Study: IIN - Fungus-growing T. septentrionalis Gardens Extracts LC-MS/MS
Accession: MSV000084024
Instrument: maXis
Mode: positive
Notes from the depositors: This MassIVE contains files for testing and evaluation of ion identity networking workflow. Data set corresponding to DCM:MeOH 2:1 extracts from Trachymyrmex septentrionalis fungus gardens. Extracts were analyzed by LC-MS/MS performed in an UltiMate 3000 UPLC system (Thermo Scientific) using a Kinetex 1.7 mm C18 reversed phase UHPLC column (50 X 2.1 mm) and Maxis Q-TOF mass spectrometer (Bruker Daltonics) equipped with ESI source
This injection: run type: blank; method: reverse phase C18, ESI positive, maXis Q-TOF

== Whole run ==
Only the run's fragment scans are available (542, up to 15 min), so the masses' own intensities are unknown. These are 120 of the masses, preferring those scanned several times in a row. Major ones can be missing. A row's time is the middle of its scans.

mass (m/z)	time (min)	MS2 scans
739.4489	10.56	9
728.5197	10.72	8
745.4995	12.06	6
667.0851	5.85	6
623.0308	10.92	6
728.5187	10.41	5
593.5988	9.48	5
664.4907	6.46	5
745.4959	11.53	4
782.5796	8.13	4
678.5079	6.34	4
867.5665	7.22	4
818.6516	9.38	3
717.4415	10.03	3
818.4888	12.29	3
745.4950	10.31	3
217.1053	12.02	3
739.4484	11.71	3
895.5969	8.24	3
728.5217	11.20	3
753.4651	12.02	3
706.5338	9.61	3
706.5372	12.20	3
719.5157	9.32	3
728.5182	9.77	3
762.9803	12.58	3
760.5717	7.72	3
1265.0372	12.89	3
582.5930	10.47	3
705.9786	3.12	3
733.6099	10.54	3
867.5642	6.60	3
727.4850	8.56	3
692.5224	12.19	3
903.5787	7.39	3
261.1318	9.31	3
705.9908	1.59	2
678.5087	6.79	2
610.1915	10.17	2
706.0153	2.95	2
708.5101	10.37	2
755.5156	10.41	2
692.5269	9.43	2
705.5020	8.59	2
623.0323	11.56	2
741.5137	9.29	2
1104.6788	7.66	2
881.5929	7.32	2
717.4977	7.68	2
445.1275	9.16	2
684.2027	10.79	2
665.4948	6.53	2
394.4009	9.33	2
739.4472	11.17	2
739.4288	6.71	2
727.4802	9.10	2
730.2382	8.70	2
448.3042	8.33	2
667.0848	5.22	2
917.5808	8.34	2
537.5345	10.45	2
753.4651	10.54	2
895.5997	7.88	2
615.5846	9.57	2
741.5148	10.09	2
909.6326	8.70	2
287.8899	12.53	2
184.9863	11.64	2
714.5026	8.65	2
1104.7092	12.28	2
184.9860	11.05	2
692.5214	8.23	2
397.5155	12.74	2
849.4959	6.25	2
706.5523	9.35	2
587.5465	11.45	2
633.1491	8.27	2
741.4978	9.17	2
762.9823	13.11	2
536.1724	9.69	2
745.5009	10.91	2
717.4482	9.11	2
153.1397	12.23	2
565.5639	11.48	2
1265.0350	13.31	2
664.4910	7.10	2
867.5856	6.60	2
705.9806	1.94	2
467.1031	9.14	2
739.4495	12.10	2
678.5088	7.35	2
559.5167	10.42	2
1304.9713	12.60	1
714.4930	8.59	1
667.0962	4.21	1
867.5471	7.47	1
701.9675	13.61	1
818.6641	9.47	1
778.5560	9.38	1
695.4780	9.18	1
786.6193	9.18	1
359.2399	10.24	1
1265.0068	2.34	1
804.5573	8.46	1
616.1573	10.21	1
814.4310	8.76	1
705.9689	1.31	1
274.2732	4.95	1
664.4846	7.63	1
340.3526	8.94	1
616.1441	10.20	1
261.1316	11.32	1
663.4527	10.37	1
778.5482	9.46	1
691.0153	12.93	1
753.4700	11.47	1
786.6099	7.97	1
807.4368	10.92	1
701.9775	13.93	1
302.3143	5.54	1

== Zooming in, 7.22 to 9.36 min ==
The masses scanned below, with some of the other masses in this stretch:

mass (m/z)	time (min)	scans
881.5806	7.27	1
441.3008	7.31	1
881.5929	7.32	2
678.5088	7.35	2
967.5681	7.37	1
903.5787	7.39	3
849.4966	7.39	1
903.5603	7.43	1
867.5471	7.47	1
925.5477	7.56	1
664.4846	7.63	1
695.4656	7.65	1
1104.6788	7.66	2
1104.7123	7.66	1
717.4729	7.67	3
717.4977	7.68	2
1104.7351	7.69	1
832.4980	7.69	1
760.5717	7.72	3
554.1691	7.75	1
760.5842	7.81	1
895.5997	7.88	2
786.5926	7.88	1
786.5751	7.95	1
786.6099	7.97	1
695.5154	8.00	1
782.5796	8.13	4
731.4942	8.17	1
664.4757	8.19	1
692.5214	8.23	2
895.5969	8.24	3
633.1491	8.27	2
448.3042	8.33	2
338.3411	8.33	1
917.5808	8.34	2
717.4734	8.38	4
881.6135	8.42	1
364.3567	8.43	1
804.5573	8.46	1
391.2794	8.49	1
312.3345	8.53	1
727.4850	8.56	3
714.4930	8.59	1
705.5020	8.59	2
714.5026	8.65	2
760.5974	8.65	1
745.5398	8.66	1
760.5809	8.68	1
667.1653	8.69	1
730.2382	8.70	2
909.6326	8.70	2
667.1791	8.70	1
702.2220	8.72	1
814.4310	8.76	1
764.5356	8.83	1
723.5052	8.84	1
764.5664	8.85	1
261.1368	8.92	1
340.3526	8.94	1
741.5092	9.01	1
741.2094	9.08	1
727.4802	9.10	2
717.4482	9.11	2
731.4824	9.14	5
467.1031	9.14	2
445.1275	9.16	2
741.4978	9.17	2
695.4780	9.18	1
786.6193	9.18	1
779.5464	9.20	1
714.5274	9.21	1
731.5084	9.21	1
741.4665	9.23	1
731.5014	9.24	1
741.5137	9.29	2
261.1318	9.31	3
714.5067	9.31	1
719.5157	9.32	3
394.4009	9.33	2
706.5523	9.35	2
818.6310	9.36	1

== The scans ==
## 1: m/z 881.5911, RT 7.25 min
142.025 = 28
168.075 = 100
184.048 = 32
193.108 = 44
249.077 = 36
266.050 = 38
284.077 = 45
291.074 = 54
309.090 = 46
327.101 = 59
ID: No annotation.

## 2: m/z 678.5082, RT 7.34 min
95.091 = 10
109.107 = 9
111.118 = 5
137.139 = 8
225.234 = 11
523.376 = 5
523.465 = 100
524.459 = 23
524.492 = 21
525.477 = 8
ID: Ion C36H73NO8P+, likely [M+H]+ of C36H72NO8P; structure open. Class: Glycerophospholipids.
Fragment ions: 523.376 = C27H56O7P+ (C9H17NO lost)

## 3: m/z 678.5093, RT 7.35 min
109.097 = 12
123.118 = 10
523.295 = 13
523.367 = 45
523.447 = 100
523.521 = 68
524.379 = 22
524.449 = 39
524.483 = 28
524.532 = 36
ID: Ion C36H73NO8P+, likely [M+H]+ of C36H72NO8P; structure open. A better scan would help confirm this.
Fragment ions: 523.447 = C29H64O5P+ (C7H9NO3 lost) | 123.118 = C9H15+

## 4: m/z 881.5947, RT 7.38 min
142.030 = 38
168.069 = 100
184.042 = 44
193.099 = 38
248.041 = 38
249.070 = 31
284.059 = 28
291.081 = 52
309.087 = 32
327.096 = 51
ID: Tentative composition C56H81O8+. This ion alone may not settle the call. Some main peaks are unassigned, so the spectrum may be mixed.

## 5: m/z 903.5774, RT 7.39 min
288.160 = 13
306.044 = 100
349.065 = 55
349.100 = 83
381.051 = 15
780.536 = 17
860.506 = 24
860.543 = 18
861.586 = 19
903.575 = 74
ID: Tentative composition C56H80NaO8+. This ion alone may not settle the call.

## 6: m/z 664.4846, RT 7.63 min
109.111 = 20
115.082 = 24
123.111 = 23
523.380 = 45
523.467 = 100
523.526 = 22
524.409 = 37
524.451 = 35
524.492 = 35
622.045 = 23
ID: Tentative composition C35H71NO8P+. A better scan would help confirm this.
Fragment ions: 524.409 = C27H59NO6P+ (C8H12O2 lost) | 523.380 = C27H56O7P+ (C8H15NO lost)

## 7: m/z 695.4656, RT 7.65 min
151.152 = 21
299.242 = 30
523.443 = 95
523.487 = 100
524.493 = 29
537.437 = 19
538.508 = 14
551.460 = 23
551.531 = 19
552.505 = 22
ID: Tentative composition C39H68O8P+. This ion alone may not settle the call.
Fragment ions: 551.460 = C34H64O3P+ (C5H4O5 lost) | 523.487 = C37H63O+ (C2H5O7P lost)

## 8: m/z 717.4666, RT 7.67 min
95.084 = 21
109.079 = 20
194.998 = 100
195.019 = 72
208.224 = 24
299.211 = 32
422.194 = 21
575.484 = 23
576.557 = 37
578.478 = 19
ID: Tentative composition C36H71NaO10P+.

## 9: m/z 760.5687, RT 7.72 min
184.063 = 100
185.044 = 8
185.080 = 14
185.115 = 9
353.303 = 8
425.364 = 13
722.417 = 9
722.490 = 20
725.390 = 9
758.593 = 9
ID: Not annotated.

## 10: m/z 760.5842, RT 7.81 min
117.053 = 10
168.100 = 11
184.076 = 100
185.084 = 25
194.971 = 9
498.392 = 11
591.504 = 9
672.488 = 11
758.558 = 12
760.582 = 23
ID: Composition C42H83NO8P+; not identified further. Class: Glycerophospholipids.
Fragment ions: 760.582 = C42H83NO8P+ (precursor) | 498.392 = C25H57NO6P+ | 184.076 = C12H10NO+

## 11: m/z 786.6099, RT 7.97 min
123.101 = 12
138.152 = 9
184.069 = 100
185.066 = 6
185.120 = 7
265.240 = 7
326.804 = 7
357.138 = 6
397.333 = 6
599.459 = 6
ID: Tentative composition C43H85N3O7P+.

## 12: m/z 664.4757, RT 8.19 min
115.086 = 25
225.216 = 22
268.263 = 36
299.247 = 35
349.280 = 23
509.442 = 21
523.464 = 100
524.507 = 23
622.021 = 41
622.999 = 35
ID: Low-mass fragments fit 115.086 C5H11N2O+.

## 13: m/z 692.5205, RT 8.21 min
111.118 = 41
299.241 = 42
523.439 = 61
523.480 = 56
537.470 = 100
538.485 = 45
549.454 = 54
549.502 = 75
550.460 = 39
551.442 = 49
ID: Tentative composition C37H75NO8P+.
Fragment ions: 551.442 = C30H64O6P+ (C7H11NO2 lost) | 550.460 = C30H65NO5P+ (C7H10O3 lost) | 549.502 = C32H70O4P+ (C5H5NO4 lost) | 549.454 = C34H61O5+ | 538.485 = C33H64NO4+ (C4H11O4P lost) | 111.118 = C8H15+

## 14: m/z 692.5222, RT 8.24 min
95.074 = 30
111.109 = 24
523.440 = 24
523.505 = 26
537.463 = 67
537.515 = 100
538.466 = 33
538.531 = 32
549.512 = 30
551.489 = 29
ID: Ranked ion formulas (unconfirmed): C37H75NO8P+ 0.58. If right, neutral C37H74NO8P, [M+H]+. Under C37H75NO8P+: fragment formulas: 537.463 C30H66O5P+, 523.505 C34H67O3+.

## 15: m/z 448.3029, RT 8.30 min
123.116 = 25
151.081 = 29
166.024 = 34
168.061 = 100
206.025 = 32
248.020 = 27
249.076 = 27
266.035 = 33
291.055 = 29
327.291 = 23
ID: Tentative composition C26H42NO5+. A better scan would help confirm this. Some main peaks are unassigned, so the spectrum may be mixed.

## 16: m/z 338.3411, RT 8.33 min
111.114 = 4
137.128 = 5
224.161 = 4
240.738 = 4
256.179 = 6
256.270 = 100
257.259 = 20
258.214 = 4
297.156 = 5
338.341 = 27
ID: Tentative composition C22H44NO+. A better scan would help confirm this. Some main peaks are unassigned, so the spectrum may be mixed.

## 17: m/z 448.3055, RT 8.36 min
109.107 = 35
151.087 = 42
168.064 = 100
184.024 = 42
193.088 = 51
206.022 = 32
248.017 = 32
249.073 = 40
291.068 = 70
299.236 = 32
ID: Tentative composition C26H42NO5+. Some main peaks are unassigned, so the spectrum may be mixed.

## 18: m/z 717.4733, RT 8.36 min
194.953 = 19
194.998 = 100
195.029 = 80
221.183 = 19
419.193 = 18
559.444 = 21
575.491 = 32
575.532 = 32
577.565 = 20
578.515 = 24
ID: Not annotated.

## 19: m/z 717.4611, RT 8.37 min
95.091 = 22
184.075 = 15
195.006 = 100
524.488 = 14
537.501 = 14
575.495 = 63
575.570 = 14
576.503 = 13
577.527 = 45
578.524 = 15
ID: Not annotated.

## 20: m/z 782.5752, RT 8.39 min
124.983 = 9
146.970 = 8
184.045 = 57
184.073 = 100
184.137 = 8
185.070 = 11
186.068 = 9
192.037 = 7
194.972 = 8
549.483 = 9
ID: A weak lead: PC O-36:5;O, C44H80NO8P, [M+H]+. This ion alone may not settle the call.
Fragment ions: 184.073 = C5H15NO4P+

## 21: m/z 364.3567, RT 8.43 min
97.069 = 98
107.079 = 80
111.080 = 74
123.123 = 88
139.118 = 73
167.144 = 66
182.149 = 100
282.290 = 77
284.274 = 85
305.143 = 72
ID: Low-mass fragments fit 167.144 C11H19O+.

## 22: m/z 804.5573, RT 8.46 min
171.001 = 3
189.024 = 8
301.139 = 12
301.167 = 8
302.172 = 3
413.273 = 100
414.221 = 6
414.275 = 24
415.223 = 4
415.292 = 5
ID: A weak lead: PC 38:7, C46H78NO8P, [M+H]+. A better scan would help confirm this.
Fragment ions: 301.139 = C11H26O7P+

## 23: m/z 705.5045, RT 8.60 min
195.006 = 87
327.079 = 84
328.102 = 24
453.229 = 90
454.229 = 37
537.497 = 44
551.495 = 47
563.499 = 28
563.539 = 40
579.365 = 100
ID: Tentative composition C38H74O9P+.

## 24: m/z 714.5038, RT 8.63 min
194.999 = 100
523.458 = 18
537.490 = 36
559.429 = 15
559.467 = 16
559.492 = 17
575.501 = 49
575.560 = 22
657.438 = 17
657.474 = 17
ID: Ranked ion formulas (unconfirmed): C37H74NNaO8P+ 0.35.

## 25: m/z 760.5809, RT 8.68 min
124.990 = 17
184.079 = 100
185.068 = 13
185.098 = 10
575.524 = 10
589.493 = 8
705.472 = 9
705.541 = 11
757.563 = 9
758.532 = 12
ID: Tentative composition C42H83NO8P+. Some main peaks are unassigned, so the spectrum may be mixed.

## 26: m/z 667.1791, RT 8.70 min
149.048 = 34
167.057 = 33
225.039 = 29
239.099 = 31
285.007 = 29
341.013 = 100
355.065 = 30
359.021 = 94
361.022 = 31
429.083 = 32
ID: Reads as siloxane background ion. A better scan would help confirm this.

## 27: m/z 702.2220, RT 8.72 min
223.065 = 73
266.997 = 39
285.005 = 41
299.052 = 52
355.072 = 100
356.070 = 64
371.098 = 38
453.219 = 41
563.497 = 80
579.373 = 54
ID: Tentative composition C30H40NO18+.
Fragment ions: 371.098 = C16H19O10+ | 266.997 = C7H7O11+

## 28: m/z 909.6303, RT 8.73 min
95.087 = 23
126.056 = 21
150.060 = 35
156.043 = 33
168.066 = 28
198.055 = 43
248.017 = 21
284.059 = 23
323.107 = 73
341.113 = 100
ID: Low-mass fragments fit 126.056 C6H8NO2+.

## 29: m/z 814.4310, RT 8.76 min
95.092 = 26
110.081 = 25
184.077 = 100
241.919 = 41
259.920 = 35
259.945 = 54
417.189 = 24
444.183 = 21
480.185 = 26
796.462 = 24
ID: No confident match or formula.

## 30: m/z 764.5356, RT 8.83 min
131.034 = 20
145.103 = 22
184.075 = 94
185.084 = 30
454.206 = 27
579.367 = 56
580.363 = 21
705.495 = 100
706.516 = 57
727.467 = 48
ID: No annotation.

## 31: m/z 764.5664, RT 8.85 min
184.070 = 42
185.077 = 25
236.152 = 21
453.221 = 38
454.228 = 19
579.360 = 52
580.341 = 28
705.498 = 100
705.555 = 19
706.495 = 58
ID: Precursor loses C3H9N to 705.498.

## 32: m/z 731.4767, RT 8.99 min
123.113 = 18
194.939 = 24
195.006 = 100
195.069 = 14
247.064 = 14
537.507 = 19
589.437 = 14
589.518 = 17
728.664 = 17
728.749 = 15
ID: Tentative composition C37H73NaO10P+.
Fragment ions: 589.518 = C36H70NaO4+ (CH3O6P lost)

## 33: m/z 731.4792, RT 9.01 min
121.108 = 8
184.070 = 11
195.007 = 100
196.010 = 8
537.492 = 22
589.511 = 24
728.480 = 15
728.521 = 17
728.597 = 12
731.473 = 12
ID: Tentative composition C37H73NaO10P+.

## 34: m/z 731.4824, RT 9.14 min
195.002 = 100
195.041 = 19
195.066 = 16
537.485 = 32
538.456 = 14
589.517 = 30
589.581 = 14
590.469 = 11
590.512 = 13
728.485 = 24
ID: Tentative composition C37H73NaO10P+. Class: Glycerophospholipids.
Fragment ions: 589.517 = C36H70NaO4+ (CH3O6P lost) | 195.066 = C10H11O4+ | 195.002 = C3H9NaO6P+

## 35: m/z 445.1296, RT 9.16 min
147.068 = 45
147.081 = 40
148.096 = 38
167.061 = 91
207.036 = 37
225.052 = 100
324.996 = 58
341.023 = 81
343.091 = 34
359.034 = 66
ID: Low-mass fragments fit 148.096 C6H14NO3+.

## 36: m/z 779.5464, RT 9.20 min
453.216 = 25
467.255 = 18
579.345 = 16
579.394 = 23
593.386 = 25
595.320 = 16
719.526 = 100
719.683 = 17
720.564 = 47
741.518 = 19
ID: Precursor loses C2H4O2 to 719.526.

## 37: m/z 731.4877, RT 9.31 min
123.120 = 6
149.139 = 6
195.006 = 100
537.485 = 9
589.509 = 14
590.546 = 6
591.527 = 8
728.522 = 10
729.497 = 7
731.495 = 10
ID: Tentative composition C37H73NaO10P+.

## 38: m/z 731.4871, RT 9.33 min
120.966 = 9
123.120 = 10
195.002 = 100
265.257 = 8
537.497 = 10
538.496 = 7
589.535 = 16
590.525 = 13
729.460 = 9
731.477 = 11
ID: Tentative composition C37H73NaO10P+.
Fragment ions: 731.477 = C37H73NaO10P+ (precursor) | 589.535 = C35H73O6+ (C2NaO4P lost) | 195.002 = C3H9NaO6P+

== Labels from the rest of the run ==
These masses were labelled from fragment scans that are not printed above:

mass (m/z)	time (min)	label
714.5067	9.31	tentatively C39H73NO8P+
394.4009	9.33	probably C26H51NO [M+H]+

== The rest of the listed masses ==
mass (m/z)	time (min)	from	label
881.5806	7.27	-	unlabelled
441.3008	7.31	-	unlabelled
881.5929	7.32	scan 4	tentatively C56H81O8+ (the spectrum may be mixed)
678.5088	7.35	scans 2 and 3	probably C36H72NO8P [M+H]+
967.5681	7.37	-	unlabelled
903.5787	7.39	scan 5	tentatively C56H80NaO8+
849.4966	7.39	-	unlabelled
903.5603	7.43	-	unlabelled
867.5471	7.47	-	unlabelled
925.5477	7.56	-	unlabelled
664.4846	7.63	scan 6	tentatively C35H71NO8P+
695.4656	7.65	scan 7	tentatively C39H68O8P+
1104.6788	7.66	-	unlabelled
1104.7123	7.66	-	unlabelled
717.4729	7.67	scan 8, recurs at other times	tentatively C36H71NaO10P+ (perhaps background, or a peak's tail)
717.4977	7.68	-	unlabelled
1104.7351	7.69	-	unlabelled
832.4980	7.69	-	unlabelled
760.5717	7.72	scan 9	unlabelled
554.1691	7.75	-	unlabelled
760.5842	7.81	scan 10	C42H83NO8P+
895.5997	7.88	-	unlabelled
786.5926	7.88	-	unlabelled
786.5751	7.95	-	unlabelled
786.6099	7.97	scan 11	tentatively C43H85N3O7P+
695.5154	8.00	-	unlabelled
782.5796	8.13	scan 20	tentatively PC O-36:5;O, C44H80NO8P [M+H]+
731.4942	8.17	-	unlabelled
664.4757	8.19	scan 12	unlabelled
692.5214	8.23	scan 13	tentatively C37H75NO8P+
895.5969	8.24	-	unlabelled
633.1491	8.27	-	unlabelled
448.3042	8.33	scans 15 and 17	tentatively C26H42NO5+ (the spectrum may be mixed)
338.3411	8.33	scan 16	tentatively C22H44NO+ (the spectrum may be mixed)
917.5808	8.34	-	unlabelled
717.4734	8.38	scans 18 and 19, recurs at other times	unlabelled (perhaps background, or a peak's tail)
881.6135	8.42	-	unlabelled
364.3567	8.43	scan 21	unlabelled
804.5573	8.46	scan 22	tentatively PC 38:7, C46H78NO8P [M+H]+
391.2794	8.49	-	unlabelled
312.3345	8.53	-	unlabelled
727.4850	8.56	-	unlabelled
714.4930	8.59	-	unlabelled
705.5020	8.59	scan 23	tentatively C38H74O9P+
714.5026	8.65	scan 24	unlabelled
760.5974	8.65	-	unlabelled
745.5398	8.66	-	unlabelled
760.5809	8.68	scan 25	tentatively C42H83NO8P+ (the spectrum may be mixed)
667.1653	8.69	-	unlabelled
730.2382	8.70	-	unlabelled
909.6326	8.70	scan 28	unlabelled
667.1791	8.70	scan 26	probably a siloxane background ion
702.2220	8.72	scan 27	tentatively C30H40NO18+
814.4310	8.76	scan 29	unlabelled
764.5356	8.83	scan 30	unlabelled
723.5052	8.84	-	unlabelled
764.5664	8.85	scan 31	unlabelled
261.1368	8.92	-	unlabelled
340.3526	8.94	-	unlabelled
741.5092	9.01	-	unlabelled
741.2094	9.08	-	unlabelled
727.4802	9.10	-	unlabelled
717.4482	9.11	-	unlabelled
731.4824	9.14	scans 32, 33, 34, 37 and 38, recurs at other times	tentatively C37H73NaO10P+ (perhaps background, or a peak's tail)
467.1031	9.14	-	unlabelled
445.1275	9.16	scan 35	unlabelled
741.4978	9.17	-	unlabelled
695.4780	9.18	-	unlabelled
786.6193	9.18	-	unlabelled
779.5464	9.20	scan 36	unlabelled
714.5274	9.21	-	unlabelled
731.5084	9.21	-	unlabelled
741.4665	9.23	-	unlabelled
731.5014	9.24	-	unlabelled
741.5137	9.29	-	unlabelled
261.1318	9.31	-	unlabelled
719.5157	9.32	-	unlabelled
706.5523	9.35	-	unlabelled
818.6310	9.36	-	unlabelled